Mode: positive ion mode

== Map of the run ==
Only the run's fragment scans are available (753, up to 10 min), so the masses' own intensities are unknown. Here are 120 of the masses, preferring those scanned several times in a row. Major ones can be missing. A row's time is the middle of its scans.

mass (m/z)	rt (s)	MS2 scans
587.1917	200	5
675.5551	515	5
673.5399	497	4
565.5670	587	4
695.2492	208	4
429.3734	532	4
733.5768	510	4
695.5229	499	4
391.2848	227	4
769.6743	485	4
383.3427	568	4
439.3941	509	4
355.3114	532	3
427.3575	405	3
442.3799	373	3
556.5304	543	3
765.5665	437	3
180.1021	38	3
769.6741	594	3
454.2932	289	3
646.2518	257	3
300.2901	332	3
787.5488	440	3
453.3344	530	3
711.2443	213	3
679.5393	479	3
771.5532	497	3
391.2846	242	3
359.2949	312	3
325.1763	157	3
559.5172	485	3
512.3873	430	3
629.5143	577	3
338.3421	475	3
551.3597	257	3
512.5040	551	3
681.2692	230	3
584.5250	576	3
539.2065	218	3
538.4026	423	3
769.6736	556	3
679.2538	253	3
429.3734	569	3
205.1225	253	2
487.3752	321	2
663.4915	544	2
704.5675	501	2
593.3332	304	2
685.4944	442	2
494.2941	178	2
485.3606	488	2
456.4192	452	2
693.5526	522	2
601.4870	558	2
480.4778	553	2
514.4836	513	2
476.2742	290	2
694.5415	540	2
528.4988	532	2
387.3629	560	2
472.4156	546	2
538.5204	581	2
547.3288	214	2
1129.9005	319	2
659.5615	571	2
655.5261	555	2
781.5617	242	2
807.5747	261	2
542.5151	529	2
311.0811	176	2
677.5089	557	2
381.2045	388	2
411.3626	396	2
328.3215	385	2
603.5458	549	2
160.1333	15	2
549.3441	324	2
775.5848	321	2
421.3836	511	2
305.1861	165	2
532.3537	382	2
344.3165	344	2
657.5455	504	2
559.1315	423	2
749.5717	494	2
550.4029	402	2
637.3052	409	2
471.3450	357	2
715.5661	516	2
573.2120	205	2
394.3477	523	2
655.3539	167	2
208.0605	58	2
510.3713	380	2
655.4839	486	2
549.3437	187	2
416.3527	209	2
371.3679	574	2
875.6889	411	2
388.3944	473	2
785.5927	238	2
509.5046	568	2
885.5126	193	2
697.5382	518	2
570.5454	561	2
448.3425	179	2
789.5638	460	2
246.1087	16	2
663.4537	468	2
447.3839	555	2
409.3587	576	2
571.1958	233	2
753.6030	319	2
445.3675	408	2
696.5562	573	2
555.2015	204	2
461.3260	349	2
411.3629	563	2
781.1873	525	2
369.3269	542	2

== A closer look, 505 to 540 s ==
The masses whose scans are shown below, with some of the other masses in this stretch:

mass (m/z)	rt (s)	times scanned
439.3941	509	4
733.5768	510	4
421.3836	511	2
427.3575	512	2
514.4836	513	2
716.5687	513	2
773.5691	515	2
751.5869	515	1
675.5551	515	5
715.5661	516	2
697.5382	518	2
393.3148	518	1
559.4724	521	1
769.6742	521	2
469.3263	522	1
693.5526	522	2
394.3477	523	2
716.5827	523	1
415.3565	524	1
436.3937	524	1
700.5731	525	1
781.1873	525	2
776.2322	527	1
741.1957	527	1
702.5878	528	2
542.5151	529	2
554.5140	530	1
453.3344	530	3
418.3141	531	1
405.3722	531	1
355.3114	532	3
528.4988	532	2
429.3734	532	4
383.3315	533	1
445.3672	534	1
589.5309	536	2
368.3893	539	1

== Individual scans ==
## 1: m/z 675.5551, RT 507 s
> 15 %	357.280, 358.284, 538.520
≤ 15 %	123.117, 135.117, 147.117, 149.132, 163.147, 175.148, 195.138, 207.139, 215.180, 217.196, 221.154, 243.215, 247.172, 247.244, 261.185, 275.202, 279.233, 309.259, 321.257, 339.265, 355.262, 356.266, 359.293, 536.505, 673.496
Likely formula C42H74O6 ([M+H]+, ion C42H75O6+). Class: Steroids and steroid derivatives. A better scan would help confirm this.
Peak formulas, by exact mass: 357.280 C24H37O2+ | 321.257 C24H33+ | 279.233 C18H31O2+ | 261.185 C17H25O2+ | 221.154 C14H21O2+ | 217.196 C16H25+ | 215.180 C16H23+ | 207.139 C13H19O2+ | 195.138 C12H19O2+ | 175.148 C13H19+ | 147.117 C11H15+ | 135.117 C10H15+
Structure candidates for C42H74O6 [M+H]+, most likely first: CCCCCCC(O)CCCCCCCCCCC(=O)OC1CCC2(C)C(CCC3C2CC(O)C2(C)C(C(C)CCC(=O)O)CCC32)C1 (in silico): 0.07 | CCCCCCC(O)CCCCCCCCCCC(=O)OC1CCC2(C)C(C1)CC(O)C1C2CCC2(C)C(C(C)CCC(=O)O)CCC12 (in silico): 0.05 | other: 0.88

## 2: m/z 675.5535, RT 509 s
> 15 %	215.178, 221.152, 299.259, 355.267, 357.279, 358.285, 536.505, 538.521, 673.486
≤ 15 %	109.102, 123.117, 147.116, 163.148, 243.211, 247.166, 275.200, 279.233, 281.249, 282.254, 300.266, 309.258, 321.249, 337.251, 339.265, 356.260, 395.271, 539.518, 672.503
Best ion formula, uncertain: C42H75O6+. A better scan would help confirm this.

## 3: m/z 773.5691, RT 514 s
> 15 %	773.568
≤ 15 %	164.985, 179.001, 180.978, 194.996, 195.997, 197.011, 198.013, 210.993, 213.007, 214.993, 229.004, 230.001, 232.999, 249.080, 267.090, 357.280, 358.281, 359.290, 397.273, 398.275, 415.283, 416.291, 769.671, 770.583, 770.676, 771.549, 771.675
Best ion formula, uncertain: C48H78NaO6+. This ion alone may not settle the call.

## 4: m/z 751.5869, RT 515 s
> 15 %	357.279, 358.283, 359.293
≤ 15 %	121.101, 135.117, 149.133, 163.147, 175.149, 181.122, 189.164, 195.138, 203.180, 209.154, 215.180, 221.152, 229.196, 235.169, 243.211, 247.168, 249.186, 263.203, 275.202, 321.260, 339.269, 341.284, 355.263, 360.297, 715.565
Likely formula C48H78O6 ([M+H]+, ion C48H79O6+). Class: Steroids and steroid derivatives.
Peak formulas, by exact mass: 357.279 C24H37O2+ | 339.269 C24H35O+ | 195.138 C12H19O2+ | 149.133 C11H17+
Structure candidates for C48H78O6 [M+H]+, most likely first: CC(CCC(=O)O)C1CCC2C3CCC4CC(OC(=O)CCC(C)C5CCC6C7CC(O)C8CC(O)CCC8(C)C7CCC56C)CCC4(C)C3CCC12C: 0.12 | CC(CCC(=O)OC1CCC2(C)C(CCC3C2CC(O)C2(C)C(C(C)CCC(=O)O)CCC32)C1)C1CCC2C3CCC4CC(O)CCC4(C)C3CCC12C: 0.09 | CC(CCC(=O)O)C1CCC2C3CCC4CC(OC(=O)CCC(C)C5CCC6C7CCC8CC(O)CCC8(C)C7CC(O)C56C)CCC4(C)C3CCC12C: 0.08 | CC(CCC(=O)OC1CCC2(C)C(C1)CC(O)C1C2CCC2(C)C(C(C)CCC(=O)O)CCC12)C1CCC2C3CCC4CC(O)CCC4(C)C3CCC12C (in silico): 0.06 | CC(CCC(=O)O)C1CCC2C3CCC4CC(OC(=O)CCC(C)C5CCC6C7C(O)CC8CC(O)CCC8(C)C7CCC56C)CCC4(C)C3CCC12C: 0.05 | other: 0.60

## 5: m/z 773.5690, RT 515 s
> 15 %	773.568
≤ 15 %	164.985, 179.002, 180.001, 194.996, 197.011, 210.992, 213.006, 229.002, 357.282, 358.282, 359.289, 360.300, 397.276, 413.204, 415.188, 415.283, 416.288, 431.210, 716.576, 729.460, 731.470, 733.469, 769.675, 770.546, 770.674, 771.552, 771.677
Comes out with scan 4, and the two masses fit one molecule, C48H78O6, as [M+H]+ there and [M+Na]+ here. So this ion is probably C48H78NaO6+.

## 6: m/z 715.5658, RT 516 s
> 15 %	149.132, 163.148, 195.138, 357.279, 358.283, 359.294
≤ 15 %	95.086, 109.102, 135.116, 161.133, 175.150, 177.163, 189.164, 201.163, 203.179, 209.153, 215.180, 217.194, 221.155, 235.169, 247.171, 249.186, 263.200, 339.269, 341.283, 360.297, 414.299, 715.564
Appears at about the same time as scan 4, and the two masses fit one molecule, C48H78O6, as [M+H]+ there and [M+H-2H2O]+ here. From this scan alone: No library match. Formula: undetermined. By mass alone: 163.148 C12H19+, 135.116 C10H15+.

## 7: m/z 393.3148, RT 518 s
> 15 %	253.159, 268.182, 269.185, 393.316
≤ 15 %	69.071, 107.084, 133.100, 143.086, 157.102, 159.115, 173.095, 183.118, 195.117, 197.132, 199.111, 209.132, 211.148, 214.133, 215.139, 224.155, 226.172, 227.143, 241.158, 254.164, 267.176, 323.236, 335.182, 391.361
Best ion formula, uncertain: C28H41O+. A better scan would help confirm this.
Peak formulas, by exact mass: 393.316 C28H41O+ (precursor) | 268.182 C19H24O+• | 253.159 C18H21O+ | 227.143 C16H19O+ | 211.148 C16H19+ | 197.132 C15H17+ | 195.117 C15H15+ | 157.102 C12H13+ | 69.071 C5H9+
Structure candidates for C28H40O [M+H]+, most likely first: Ergosta-4,6,8(14),22-tetraen-3-one, CC(C)C(C)C=CC(C)C1CCC2=C3C=CC4=CC(=O)CCC4(C)C3CCC21C: 0.33 | other: 0.67

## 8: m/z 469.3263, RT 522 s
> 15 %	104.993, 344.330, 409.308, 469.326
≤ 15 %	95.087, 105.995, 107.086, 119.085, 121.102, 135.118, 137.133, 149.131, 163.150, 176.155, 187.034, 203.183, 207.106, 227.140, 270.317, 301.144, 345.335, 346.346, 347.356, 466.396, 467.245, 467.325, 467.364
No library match. Formula: undetermined. By mass alone: 137.133 C10H17+, 119.085 C9H11+.

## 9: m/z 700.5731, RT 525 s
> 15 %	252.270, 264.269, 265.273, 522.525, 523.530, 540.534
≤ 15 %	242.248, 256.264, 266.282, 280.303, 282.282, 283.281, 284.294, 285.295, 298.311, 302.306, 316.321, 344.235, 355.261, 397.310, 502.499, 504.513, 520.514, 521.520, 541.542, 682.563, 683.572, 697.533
HexCer 18:1;O2/16:0, C40H77NO8, [M+H]+; hexosylceramide by its class-specific fragments.
Peak formulas, by exact mass: 682.563 C40H76NO7+ | 540.534 C34H70NO3+ | 522.525 C34H68NO2+ | 504.513 C34H66NO+ | 502.499 C34H64NO+ | 316.321 C19H42NO2+ | 302.306 C18H40NO2+ | 298.311 C19H40NO+ | 284.294 C18H38NO+ | 264.269 C18H34N+ | 256.264 C16H34NO+ | 252.270 C17H34N+ | 242.248 C15H32NO+

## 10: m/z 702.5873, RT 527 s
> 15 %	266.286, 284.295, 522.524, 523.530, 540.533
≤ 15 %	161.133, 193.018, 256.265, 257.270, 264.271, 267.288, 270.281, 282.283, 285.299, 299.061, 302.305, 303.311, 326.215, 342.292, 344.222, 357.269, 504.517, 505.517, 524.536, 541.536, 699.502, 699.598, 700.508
A weak lead: HexCer 34:0;O2, C40H79NO8, [M+H]+. A better scan would help confirm this.
Peak formulas, by exact mass: 522.524 C34H68NO2+ | 284.295 C18H38NO+

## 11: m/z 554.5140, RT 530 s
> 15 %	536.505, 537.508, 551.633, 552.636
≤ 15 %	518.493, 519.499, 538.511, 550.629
Likely formula C34H67NO4 ([M+H]+, ion C34H68NO4+).

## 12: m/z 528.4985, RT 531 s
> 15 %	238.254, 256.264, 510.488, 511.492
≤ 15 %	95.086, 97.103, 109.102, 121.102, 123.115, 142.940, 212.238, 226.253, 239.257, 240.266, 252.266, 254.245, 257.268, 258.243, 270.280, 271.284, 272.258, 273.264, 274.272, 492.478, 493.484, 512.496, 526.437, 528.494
A weak lead: Cer 32:0;O3, C32H65NO4, [M+H]+.
Peak formulas, by exact mass: 528.494 C32H66NO4+ (precursor) | 510.488 C32H64NO3+ | 492.478 C32H62NO2+ | 272.258 C16H34NO2+ | 270.280 C17H36NO+ | 256.264 C16H34NO+ | 238.254 C16H32N+ | 226.253 C15H32N+ | 109.102 C8H13+ | 95.086 C7H11+

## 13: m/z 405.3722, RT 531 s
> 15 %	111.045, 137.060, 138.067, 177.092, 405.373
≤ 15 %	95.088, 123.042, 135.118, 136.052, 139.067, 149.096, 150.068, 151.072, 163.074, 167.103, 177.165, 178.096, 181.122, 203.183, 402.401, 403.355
[M+H]+ of C27H48O2; a weak lead is 5-henicosylbenzene-1,3-diol, CCCCCCCCCCCCCCCCCCCCCc1cc(O)cc(O)c1 or something close to it.

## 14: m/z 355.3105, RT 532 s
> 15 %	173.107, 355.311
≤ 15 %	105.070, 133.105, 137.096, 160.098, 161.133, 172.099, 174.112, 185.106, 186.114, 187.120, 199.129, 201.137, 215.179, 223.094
Ion formula C24H39N2+; adduct and structure open.
Peak formulas, by exact mass: 355.311 C24H39N2+ (precursor) | 173.107 C11H13N2+ | 172.099 C11H12N2+•

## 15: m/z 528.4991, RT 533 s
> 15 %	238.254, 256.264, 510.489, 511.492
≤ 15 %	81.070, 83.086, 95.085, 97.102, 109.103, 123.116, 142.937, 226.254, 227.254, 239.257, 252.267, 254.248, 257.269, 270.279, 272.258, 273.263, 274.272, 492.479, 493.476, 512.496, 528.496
A weak lead: Cer 32:0;O3, C32H65NO4, [M+H]+.
Peak formulas, by exact mass: 528.496 C32H66NO4+ (precursor) | 510.489 C32H64NO3+ | 492.479 C32H62NO2+ | 272.258 C16H34NO2+ | 256.264 C16H34NO+ | 238.254 C16H32N+ | 226.254 C15H32N+ | 95.085 C7H11+

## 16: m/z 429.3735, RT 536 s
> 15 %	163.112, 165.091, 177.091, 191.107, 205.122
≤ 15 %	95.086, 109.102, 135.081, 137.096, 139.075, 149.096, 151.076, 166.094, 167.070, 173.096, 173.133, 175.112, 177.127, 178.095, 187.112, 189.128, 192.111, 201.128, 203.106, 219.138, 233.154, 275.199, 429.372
Best ion formula, uncertain: C29H49O2+.
Peak formulas, by exact mass: 429.372 C29H49O2+ (precursor) | 233.154 C15H21O2+ | 219.138 C14H19O2+ | 205.122 C13H17O2+ | 201.128 C14H17O+ | 191.107 C12H15O2+ | 177.091 C11H13O2+ | 175.112 C12H15O+ | 165.091 C10H13O2+ | 163.112 C11H15O+ | 151.076 C9H11O2+ | 149.096 C10H13O+ | 137.096 C9H13O+

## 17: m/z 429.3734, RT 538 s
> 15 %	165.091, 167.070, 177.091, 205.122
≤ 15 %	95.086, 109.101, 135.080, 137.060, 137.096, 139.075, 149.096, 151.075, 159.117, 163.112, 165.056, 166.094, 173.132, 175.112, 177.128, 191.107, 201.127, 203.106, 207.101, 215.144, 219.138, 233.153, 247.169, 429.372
Best ion formula, uncertain: C29H49O2+.
Peak formulas, by exact mass: 429.372 C29H49O2+ (precursor) | 233.153 C15H21O2+ | 219.138 C14H19O2+ | 205.122 C13H17O2+ | 191.107 C12H15O2+ | 177.091 C11H13O2+ | 175.112 C12H15O+ | 165.091 C10H13O2+ | 163.112 C11H15O+ | 151.075 C9H11O2+ | 149.096 C10H13O+ | 137.096 C9H13O+

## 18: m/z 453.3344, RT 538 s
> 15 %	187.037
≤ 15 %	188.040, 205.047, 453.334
Best ion formula, uncertain: C28H46NaO3+.
Peak formulas, by exact mass: 453.334 C28H46NaO3+ (precursor) | 187.037 C9H8NaO3+
Structure candidates for C28H46O3 [M+Na]+, most likely first: Cc1c(O)cc2c(c1C=O)OC(C)(CCCC(C)CCCC(C)CCCC(C)C)CC2: 0.11 | Cc1cc(O)c(C=O)c2c1OC(C)(CCCC(C)CCCC(C)CCCC(C)C)CC2: 0.10 | CC(=O)c1c(O)ccc2c1OC(C)(CCCC(C)CCCC(C)CCCC(C)C)CC2: 0.06 | CC(=O)c1cc2c(cc1O)OC(C)(CCCC(C)CCCC(C)CCCC(C)C)CC2: 0.04 | other: 0.69

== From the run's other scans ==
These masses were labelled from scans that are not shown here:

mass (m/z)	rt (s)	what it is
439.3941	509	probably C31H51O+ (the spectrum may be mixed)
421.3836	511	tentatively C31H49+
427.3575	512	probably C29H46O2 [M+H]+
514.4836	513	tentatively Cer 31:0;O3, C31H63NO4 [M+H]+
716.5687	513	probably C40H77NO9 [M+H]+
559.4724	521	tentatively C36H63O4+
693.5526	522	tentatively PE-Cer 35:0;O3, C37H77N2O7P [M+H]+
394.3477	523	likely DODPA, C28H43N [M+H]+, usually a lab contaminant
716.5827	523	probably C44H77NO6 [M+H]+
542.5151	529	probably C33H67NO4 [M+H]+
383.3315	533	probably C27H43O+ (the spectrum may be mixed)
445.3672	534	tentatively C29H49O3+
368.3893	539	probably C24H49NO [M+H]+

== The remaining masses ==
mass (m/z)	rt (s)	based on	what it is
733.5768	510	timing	probably [M+H-H2O]+ of the molecule that gives 751.5869 (C48H78O6)
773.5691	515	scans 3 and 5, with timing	probably [M+Na]+ of the molecule that gives 751.5869 (C48H78O6)
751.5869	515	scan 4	probably C48H78O6 [M+H]+
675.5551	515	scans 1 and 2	probably C42H74O6 [M+H]+
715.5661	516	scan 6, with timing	probably [M+H-2H2O]+ of the molecule that gives 751.5869 (C48H78O6)
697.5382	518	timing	probably [M+Na]+ of the molecule that gives 675.5551 (C42H74O6)
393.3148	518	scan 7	tentatively C28H41O+
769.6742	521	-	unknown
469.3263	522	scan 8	unknown
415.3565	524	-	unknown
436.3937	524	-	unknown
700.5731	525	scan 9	HexCer 18:1;O2/16:0, C40H77NO8 [M+H]+
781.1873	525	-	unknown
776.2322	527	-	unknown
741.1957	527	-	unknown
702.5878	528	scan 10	tentatively HexCer 34:0;O2, C40H79NO8 [M+H]+
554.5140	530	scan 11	probably C34H67NO4 [M+H]+
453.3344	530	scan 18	tentatively C28H46NaO3+
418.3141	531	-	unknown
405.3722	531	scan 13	tentatively 5-henicosylbenzene-1,3-diol or an isomer, C27H48O2 [M+H]+
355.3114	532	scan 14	C24H39N2+
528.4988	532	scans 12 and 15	tentatively Cer 32:0;O3, C32H65NO4 [M+H]+
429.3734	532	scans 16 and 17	tentatively C29H49O2+
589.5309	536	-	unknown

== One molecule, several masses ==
- At 515 s, 4 masses probably come from one molecule, C48H78O6: 751.5869 [M+H]+, 773.5691 [M+Na]+, 733.5768 [M+H-H2O]+ and 715.5661 [M+H-2H2O]+.
- At 515 s, 2 masses probably come from one molecule, C42H74O6: 675.5551 [M+H]+ and 697.5382 [M+Na]+.